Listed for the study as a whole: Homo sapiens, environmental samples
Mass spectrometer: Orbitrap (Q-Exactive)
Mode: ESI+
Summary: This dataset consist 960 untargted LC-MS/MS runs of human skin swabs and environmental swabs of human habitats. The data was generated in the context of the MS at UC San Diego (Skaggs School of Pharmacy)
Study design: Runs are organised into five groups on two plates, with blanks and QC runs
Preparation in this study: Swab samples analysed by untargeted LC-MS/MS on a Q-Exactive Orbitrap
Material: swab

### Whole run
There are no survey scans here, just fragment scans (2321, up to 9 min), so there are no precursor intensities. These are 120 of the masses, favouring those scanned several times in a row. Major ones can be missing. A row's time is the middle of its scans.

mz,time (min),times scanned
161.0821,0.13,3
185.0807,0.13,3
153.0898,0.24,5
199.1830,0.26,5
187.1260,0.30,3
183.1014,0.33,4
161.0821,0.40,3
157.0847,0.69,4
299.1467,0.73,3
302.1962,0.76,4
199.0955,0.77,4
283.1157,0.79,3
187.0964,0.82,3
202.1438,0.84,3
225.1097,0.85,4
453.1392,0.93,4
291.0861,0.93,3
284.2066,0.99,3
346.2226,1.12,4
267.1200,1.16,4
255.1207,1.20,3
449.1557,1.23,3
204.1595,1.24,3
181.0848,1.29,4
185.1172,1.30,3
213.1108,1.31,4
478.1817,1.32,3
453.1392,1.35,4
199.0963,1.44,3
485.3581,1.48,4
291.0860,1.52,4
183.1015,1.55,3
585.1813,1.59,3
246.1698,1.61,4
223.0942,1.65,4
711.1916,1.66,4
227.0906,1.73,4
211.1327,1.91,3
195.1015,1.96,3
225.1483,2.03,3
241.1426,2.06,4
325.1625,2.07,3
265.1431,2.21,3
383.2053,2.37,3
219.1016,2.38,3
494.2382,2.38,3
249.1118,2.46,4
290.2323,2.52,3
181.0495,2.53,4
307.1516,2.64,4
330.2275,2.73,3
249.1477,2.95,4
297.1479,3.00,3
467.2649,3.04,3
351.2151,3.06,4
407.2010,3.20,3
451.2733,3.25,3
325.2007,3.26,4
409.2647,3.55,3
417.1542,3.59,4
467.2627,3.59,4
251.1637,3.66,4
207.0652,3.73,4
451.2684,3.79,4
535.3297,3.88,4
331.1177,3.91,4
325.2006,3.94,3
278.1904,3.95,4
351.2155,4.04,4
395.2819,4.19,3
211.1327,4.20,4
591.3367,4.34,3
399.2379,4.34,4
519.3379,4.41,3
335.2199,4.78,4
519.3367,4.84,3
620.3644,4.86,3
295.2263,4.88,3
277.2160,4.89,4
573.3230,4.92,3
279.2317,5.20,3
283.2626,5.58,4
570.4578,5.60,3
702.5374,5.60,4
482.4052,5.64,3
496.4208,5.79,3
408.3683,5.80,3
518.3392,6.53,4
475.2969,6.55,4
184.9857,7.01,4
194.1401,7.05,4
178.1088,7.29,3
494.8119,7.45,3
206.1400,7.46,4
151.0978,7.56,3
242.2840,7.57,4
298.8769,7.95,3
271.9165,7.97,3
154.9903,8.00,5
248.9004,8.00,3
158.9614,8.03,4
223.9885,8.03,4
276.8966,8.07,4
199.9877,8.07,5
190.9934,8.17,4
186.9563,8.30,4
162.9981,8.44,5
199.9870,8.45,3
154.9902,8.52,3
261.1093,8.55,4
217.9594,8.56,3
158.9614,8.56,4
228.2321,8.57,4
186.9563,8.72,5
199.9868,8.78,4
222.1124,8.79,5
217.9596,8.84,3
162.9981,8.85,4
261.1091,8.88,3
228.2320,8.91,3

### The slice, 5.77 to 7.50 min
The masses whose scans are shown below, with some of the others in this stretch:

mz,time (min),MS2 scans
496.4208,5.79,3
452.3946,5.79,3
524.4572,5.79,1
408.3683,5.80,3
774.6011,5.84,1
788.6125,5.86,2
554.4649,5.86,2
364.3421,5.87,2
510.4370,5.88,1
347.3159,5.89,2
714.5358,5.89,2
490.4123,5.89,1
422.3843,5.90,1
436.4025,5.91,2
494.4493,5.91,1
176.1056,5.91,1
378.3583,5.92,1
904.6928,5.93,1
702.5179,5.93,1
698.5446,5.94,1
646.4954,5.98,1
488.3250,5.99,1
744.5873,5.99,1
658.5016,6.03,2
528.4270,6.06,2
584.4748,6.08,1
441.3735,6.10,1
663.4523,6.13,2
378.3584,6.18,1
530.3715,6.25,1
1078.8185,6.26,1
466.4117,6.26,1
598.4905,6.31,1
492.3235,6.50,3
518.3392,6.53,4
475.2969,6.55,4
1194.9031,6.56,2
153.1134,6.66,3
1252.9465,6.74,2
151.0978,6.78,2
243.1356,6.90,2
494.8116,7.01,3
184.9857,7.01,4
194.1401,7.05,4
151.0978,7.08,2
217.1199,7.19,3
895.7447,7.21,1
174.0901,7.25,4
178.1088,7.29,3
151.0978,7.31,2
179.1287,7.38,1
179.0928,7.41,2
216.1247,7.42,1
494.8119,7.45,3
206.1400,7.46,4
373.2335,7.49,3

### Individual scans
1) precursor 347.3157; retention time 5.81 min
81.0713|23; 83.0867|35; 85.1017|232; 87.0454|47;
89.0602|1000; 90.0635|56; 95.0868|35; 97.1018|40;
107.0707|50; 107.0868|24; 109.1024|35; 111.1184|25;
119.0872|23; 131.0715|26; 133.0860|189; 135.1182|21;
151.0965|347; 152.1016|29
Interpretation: [M+H]+ of C20H42O4; probably 2-[2-(2-tetradecoxyethoxy)ethoxy]ethanol, CCCCCCCCCCCCCCOCCOCCOCCO or a near isomer. Class: Organooxygen compounds.
Peak formulas, by exact mass: 151.0965: C6H15O4+; 107.0707: C4H11O3+; 97.1018: C7H13+; 85.1017: C6H13+

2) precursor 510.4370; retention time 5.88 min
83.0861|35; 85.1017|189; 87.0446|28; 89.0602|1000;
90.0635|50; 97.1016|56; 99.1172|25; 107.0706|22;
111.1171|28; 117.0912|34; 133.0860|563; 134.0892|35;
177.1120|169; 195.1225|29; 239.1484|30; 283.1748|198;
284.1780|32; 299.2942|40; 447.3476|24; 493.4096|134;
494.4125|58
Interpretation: [M+NH4]+ of C27H56O7; a weak lead is CCCCCCCCCCCCCCCOCCOCCOCCOCCOCCOCCO or something close to it. Class: Organooxygen compounds.
Peak formulas, by exact mass: 493.4096: C27H57O7+; 283.1748: C12H27O7+; 97.1016: C7H13+; 85.1017: C6H13+

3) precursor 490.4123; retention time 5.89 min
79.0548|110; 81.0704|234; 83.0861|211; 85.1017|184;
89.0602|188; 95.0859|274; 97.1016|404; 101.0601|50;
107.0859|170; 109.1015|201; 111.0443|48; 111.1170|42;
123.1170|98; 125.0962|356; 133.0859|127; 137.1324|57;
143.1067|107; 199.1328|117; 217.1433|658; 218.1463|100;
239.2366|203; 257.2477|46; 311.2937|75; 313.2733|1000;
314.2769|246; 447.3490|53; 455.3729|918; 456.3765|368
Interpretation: Best ion formula, uncertain: C27H56NO6+.
Peak formulas, by exact mass: 455.3729: C27H51O5+; 313.2733: C19H37O3+; 311.2937: C20H39O2+; 257.2477: C16H33O2+; 239.2366: C16H31O+; 217.1433: C11H21O4+; 199.1328: C11H19O3+; 143.1067: C8H15O2+; 137.1324: C10H17+; 123.1170: C9H15+; 111.1170: C8H15+; 111.0443: C6H7O2+; 109.1015: C8H13+; 107.0859: C8H11+; 101.0601: C5H9O2+; 97.1016: C7H13+; 95.0859: C7H11+; 85.1017: C6H13+; 83.0861: C6H11+; 81.0704: C6H9+; 79.0548: C6H7+

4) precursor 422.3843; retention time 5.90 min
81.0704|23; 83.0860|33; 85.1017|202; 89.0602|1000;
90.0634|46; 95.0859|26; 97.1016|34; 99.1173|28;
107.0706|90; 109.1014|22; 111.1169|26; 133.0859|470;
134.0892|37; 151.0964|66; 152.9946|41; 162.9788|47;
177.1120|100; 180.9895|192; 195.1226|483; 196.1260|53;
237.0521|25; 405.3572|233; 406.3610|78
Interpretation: [M+NH4]+ of C23H48O5; a weak lead is 2-[2-[2-(2-pentadecoxyethoxy)ethoxy]ethoxy]ethanol, CCCCCCCCCCCCCCCOCCOCCOCCOCCO or something close to it. Class: Organooxygen compounds.
Peak formulas, by exact mass: 405.3572: C23H49O5+; 195.1226: C8H19O5+; 151.0964: C6H15O4+; 107.0706: C4H11O3+; 85.1017: C6H13+

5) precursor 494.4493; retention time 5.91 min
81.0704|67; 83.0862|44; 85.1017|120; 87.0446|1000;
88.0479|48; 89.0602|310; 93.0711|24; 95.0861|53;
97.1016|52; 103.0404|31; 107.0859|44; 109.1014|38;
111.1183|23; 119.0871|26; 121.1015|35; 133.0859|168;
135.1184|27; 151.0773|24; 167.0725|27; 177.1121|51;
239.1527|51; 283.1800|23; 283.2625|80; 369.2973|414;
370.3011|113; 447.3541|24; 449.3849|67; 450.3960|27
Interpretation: Low-mass fragments fit 97.1016 C7H13+, 95.0861 C7H11+, 89.0602 C4H9O2+, 87.0446 C4H7O2+, 85.1017 C6H13+, 81.0704 C6H9+. Commonly read as 89.0602 (polyethylene glycol unit), though other structures fit.

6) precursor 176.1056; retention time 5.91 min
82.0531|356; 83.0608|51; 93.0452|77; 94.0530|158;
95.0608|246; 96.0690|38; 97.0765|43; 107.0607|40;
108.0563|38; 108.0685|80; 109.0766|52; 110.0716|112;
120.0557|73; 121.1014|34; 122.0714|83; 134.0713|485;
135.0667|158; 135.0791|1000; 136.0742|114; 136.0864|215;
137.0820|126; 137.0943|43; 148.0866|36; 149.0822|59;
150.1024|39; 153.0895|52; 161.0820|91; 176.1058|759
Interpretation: Low-mass fragments fit 136.0864 C7H10N3+, 134.0713 C7H8N3+, 122.0714 C6H8N3+, 120.0557 C6H6N3+, 109.0766 C6H9N2+.

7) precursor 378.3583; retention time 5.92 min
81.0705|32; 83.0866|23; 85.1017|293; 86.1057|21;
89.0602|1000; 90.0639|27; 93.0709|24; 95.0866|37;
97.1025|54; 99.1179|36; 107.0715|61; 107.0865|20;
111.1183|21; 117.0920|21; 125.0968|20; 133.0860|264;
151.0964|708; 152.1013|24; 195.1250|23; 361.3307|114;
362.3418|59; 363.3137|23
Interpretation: [M+NH4]+ of C21H44O4; a weak lead is 2-[2-(2-pentadecoxyethoxy)ethoxy]ethanol, CCCCCCCCCCCCCCCOCCOCCOCCO or something close to it. Class: Organooxygen compounds.
Peak formulas, by exact mass: 361.3307: C21H45O4+; 151.0964: C6H15O4+; 85.1017: C6H13+

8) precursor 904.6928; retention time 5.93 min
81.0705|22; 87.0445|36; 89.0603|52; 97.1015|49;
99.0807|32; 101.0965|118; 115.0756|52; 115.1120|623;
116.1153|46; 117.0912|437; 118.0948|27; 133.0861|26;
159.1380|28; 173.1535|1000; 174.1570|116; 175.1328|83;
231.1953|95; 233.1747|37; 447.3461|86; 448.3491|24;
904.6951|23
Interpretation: Best ion formula, uncertain: C46H98NO15+. Class: Organooxygen compounds.
Peak formulas, by exact mass: 904.6951: precursor; 447.3461: C28H47O4+; 231.1953: C13H27O3+; 175.1328: C9H19O3+; 173.1535: C10H21O2+; 117.0912: C6H13O2+; 115.1120: C7H15O+; 115.0756: C6H11O2+; 101.0965: C6H13O+; 97.1015: C7H13+; 89.0603: C4H9O2+
Structure candidates for C46H94O15 [M+NH4]+, most likely first: CCCCOCC(C)OCC(C)OCC(C)OCC(C)OCC(C)OCC(C)OCC(C)OCC(C)OCC(C)OCC(C)OCC(C)OCC(C)OCC(C)OCC(C)O: 0.43; CCCCOC(C)COC(C)COC(C)COC(C)COC(C)COC(C)COC(C)COC(C)COC(C)COC(C)COC(C)COC(C)COC(C)COC(C)CO: 0.09; not listed: 0.48

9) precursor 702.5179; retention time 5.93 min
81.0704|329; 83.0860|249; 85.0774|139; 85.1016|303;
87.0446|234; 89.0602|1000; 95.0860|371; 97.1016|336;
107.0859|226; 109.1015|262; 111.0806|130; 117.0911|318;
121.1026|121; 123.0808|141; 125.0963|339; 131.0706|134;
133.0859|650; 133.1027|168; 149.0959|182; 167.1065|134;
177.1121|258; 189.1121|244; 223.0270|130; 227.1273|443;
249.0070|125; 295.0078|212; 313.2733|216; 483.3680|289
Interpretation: Best ion formula, uncertain: C38H72NO10+. A better scan would help confirm this.
Peak formulas, by exact mass: 483.3680: C28H51O6+; 313.2733: C19H37O3+; 227.1273: C12H19O4+; 189.1121: C9H17O4+; 167.1065: C10H15O2+; 131.0706: C6H11O3+; 117.0911: C6H13O2+; 111.0806: C7H11O+; 109.1015: C8H13+; 107.0859: C8H11+; 97.1016: C7H13+; 95.0860: C7H11+; 87.0446: C4H7O2+; 85.1016: C6H13+; 83.0860: C6H11+; 81.0704: C6H9+
Structure candidates for C38H68O10 [M+NH4]+, most likely first: CCCCCCCCCc1ccc(OCCOCCOCCOCCOCCOCCOCCOCCOC(=O)CCCCCC)cc1: 0.21; not listed: 0.79

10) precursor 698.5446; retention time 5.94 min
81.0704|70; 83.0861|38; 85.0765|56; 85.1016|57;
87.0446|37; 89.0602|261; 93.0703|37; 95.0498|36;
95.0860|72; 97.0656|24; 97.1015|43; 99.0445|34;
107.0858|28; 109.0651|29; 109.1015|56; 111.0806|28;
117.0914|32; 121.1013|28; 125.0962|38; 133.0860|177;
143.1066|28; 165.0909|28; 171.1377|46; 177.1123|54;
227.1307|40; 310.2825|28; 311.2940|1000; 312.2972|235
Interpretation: [M+NH4]+ of C36H72O11; a weak lead is CCCCCCCCCCCCCCCCCC(=O)OCCOCCOCCOCCOCCOCCOCCOCCOCCO or something close to it. Class: Fatty Acyls.
Peak formulas, by exact mass: 311.2940: C20H39O2+; 177.1123: C8H17O4+; 171.1377: C10H19O2+; 109.1015: C8H13+; 97.1015: C7H13+; 95.0860: C7H11+; 89.0602: C4H9O2+; 85.1016: C6H13+; 81.0704: C6H9+

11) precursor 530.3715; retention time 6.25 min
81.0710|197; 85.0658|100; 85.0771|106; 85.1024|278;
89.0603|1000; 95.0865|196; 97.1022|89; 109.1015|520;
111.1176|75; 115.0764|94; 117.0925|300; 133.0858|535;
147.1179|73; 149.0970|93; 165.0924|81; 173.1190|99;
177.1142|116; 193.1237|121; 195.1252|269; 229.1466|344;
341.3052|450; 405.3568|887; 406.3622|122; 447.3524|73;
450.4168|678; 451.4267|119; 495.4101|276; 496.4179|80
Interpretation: Precursor loses SO3 to 450.4168. Low-mass fragments fit 111.1176 C8H15+, 109.1015 C8H13+, 89.0603 C4H9O2+. Commonly read as 89.0603 (polyethylene glycol unit), though other structures fit.

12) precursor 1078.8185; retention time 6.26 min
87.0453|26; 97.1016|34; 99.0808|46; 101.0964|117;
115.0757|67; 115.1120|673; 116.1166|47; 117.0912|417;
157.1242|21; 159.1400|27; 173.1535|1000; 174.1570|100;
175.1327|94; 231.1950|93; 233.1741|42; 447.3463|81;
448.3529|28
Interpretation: Low-mass fragments fit 117.0912 C6H13O2+, 115.1120 C7H15O+, 115.0757 C6H11O2+, 101.0964 C6H13O+.

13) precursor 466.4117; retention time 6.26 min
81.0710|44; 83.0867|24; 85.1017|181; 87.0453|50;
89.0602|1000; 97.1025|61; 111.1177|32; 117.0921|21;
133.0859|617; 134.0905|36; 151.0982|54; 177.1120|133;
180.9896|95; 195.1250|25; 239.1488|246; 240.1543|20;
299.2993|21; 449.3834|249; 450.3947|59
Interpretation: [M+NH4]+ of C25H52O6; a weak lead is CCCCCCCCCCCCCCCOCCOCCOCCOCCOCCO or something close to it. Class: Organooxygen compounds.
Peak formulas, by exact mass: 449.3834: C25H53O6+; 239.1488: C10H23O6+; 85.1017: C6H13+

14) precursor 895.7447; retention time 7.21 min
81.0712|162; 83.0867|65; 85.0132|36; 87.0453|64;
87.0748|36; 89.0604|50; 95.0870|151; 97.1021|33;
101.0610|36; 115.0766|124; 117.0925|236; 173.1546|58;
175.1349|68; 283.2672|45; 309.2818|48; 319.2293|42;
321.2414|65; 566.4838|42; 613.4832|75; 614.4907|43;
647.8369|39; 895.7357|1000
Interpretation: Low-mass fragments fit 97.1021 C7H13+, 89.0604 C4H9O2+. Commonly read as 89.0604 (polyethylene glycol unit), though other structures fit.

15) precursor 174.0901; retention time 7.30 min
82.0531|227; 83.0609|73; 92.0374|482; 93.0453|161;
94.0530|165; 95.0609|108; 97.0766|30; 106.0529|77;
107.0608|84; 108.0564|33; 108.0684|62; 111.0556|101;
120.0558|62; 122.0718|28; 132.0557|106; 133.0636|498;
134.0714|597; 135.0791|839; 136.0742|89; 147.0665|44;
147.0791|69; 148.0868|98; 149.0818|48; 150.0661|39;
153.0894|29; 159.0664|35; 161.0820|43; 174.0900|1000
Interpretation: Low-mass fragments fit 134.0714 C7H8N3+, 132.0557 C7H6N3+, 107.0608 C6H7N2+, 95.0609 C5H7N2+.

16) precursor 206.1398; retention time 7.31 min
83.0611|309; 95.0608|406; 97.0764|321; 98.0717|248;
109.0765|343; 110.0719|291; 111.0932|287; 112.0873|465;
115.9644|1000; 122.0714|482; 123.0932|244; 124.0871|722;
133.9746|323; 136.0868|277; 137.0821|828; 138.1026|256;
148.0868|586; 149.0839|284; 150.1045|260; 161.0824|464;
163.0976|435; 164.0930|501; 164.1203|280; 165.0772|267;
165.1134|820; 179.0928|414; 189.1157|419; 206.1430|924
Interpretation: Precursor loses C3H6 to 164.0930, C2H7N to 161.0824. Low-mass fragments fit 161.0824 C8H9N4+, 148.0868 C8H10N3+, 138.1026 C7H12N3+, 136.0868 C7H10N3+, 122.0714 C6H8N3+, 109.0765 C6H9N2+, 97.0764 C5H9N2+, 95.0608 C5H7N2+, 83.0611 C4H7N2+.

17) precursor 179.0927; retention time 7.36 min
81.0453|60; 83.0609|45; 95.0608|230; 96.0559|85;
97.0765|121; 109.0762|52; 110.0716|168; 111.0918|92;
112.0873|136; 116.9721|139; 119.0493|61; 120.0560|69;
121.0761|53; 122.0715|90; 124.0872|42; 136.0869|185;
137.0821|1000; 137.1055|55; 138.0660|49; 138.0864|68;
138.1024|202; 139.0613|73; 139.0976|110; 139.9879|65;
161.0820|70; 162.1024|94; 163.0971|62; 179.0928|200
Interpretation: Ion C8H11N4O+, likely [M+H]+ of C8H10N4O; structure open.
Peak formulas, by exact mass: 179.0928: precursor; 161.0820: C8H9N4+; 139.0613: C5H7N4O+; 138.0660: C6H8N3O+; 137.0821: C6H9N4+; 136.0869: C7H10N3+; 124.0872: C6H10N3+; 122.0715: C6H8N3+; 121.0761: C7H9N2+; 120.0560: C6H6N3+; 112.0873: C5H10N3+; 111.0918: C6H11N2+; 110.0716: C5H8N3+; 109.0762: C6H9N2+; 97.0765: C5H9N2+; 96.0559: C4H6N3+; 95.0608: C5H7N2+; 83.0609: C4H7N2+; 81.0453: C4H5N2+

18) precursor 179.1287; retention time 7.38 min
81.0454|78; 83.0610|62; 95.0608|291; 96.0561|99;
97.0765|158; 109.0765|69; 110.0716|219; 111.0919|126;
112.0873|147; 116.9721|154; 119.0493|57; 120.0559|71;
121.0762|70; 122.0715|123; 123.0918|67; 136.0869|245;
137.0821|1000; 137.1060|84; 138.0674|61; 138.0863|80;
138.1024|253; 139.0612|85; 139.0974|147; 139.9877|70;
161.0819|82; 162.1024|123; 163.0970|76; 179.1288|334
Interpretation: Composition C9H15N4+; not identified further. A better scan would help confirm this.
Peak formulas, by exact mass: 179.1288: precursor; 163.0970: C8H11N4+; 162.1024: C9H12N3+; 139.0974: C6H11N4+; 138.1024: C7H12N3+; 137.0821: C6H9N4+; 136.0869: C7H10N3+; 122.0715: C6H8N3+; 121.0762: C7H9N2+; 120.0559: C6H6N3+; 112.0873: C5H10N3+; 111.0919: C6H11N2+; 110.0716: C5H8N3+; 109.0765: C6H9N2+; 97.0765: C5H9N2+; 96.0561: C4H6N3+; 95.0608: C5H7N2+; 83.0610: C4H7N2+; 81.0454: C4H5N2+

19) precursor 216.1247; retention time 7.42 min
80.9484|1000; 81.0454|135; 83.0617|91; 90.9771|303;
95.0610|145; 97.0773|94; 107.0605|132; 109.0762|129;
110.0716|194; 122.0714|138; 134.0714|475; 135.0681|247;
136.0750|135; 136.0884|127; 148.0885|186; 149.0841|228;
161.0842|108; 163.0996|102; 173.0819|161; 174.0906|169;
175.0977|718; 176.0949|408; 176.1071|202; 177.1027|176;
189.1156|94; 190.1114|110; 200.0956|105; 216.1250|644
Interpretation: Composition C11H14N5+; not identified further. A better scan would help confirm this.

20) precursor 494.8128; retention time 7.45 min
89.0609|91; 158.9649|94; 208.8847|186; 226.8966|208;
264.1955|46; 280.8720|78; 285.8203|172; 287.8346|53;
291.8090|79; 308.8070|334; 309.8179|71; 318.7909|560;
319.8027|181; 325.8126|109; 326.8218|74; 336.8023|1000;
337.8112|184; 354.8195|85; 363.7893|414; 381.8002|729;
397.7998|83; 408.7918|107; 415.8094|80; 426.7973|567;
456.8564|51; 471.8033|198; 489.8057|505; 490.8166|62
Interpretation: Likely inorganic or metal-containing ion.

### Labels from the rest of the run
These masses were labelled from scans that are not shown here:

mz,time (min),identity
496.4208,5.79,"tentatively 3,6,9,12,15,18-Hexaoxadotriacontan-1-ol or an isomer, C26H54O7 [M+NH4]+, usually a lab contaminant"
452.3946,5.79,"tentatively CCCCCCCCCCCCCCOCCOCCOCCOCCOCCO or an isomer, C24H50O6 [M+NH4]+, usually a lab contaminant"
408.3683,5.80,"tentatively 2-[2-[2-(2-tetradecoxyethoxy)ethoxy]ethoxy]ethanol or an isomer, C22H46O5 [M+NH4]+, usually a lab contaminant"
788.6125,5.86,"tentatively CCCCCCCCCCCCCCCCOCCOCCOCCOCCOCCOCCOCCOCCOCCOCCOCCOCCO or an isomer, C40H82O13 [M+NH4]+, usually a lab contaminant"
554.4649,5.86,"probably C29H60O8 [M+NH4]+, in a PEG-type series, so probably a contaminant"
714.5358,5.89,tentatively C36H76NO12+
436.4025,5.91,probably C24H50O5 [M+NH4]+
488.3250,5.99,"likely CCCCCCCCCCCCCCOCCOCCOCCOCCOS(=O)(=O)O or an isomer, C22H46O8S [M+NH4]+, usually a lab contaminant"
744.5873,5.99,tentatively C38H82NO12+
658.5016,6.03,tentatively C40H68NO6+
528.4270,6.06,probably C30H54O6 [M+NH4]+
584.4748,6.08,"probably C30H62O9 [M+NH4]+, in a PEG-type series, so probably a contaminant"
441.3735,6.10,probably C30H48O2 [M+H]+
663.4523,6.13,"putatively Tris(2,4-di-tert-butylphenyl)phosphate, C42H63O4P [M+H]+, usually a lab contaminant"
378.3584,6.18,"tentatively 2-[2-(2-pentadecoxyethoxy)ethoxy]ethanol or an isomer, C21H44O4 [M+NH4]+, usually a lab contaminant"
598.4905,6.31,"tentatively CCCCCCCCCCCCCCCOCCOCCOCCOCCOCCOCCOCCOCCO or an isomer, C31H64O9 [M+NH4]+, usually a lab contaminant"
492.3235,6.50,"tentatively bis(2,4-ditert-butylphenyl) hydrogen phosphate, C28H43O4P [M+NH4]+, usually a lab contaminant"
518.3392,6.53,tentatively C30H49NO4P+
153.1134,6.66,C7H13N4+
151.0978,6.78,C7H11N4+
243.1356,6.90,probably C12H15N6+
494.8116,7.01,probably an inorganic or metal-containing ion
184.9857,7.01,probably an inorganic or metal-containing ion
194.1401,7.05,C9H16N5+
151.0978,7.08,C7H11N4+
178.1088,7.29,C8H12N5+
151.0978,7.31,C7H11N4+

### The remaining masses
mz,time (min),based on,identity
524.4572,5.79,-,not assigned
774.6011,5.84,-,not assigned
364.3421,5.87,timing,"probably [M+NH4]+ of the molecule that gives 347.3159 (likely 2-[2-(2-tetradecoxyethoxy)ethoxy]ethanol or an isomer), usually a lab contaminant"
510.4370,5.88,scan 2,"tentatively CCCCCCCCCCCCCCCOCCOCCOCCOCCOCCOCCO or an isomer, C27H56O7 [M+NH4]+, usually a lab contaminant"
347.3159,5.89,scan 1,"likely 2-[2-(2-tetradecoxyethoxy)ethoxy]ethanol or an isomer, C20H42O4 [M+H]+, usually a lab contaminant"
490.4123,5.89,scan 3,tentatively C27H56NO6+
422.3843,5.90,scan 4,"tentatively 2-[2-[2-(2-pentadecoxyethoxy)ethoxy]ethoxy]ethanol or an isomer, C23H48O5 [M+NH4]+, usually a lab contaminant"
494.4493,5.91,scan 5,not assigned
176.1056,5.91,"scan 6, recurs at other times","not assigned (perhaps background, or a peak's tail)"
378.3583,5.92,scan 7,"tentatively 2-[2-(2-pentadecoxyethoxy)ethoxy]ethanol or an isomer, C21H44O4 [M+NH4]+, usually a lab contaminant"
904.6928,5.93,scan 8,tentatively C46H98NO15+
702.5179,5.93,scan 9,tentatively C38H72NO10+
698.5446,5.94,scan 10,"tentatively CCCCCCCCCCCCCCCCCC(=O)OCCOCCOCCOCCOCCOCCOCCOCCOCCO or an isomer, C36H72O11 [M+NH4]+, usually a lab contaminant"
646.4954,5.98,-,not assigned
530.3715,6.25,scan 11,not assigned
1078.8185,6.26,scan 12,not assigned
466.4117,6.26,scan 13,"tentatively CCCCCCCCCCCCCCCOCCOCCOCCOCCOCCO or an isomer, C25H52O6 [M+NH4]+, usually a lab contaminant"
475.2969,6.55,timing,"probably [M+H]+ of the molecule that gives 492.3235 (C28H43O4P), usually a lab contaminant"
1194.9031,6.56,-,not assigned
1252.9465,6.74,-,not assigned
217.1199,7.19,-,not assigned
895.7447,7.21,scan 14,not assigned
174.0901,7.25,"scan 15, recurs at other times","not assigned (perhaps background, or a peak's tail)"
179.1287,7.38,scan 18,probably C9H15N4+
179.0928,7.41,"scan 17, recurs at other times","probably C8H10N4O [M+H]+ (perhaps background, or a peak's tail)"
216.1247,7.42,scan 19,probably C11H14N5+
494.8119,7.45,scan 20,probably an inorganic or metal-containing ion
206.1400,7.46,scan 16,not assigned
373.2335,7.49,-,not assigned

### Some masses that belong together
- At 5.89 min, 2 masses probably come from one molecule, likely 2-[2-(2-tetradecoxyethoxy)ethoxy]ethanol or an isomer (C20H42O4), usually a lab contaminant: 347.3159 [M+H]+ and 364.3421 [M+NH4]+.
- At 6.50 min, 2 masses probably come from one molecule, tentatively bis(2,4-ditert-butylphenyl) hydrogen phosphate (C28H43O4P), usually a lab contaminant: 492.3235 [M+NH4]+ and 475.2969 [M+H]+.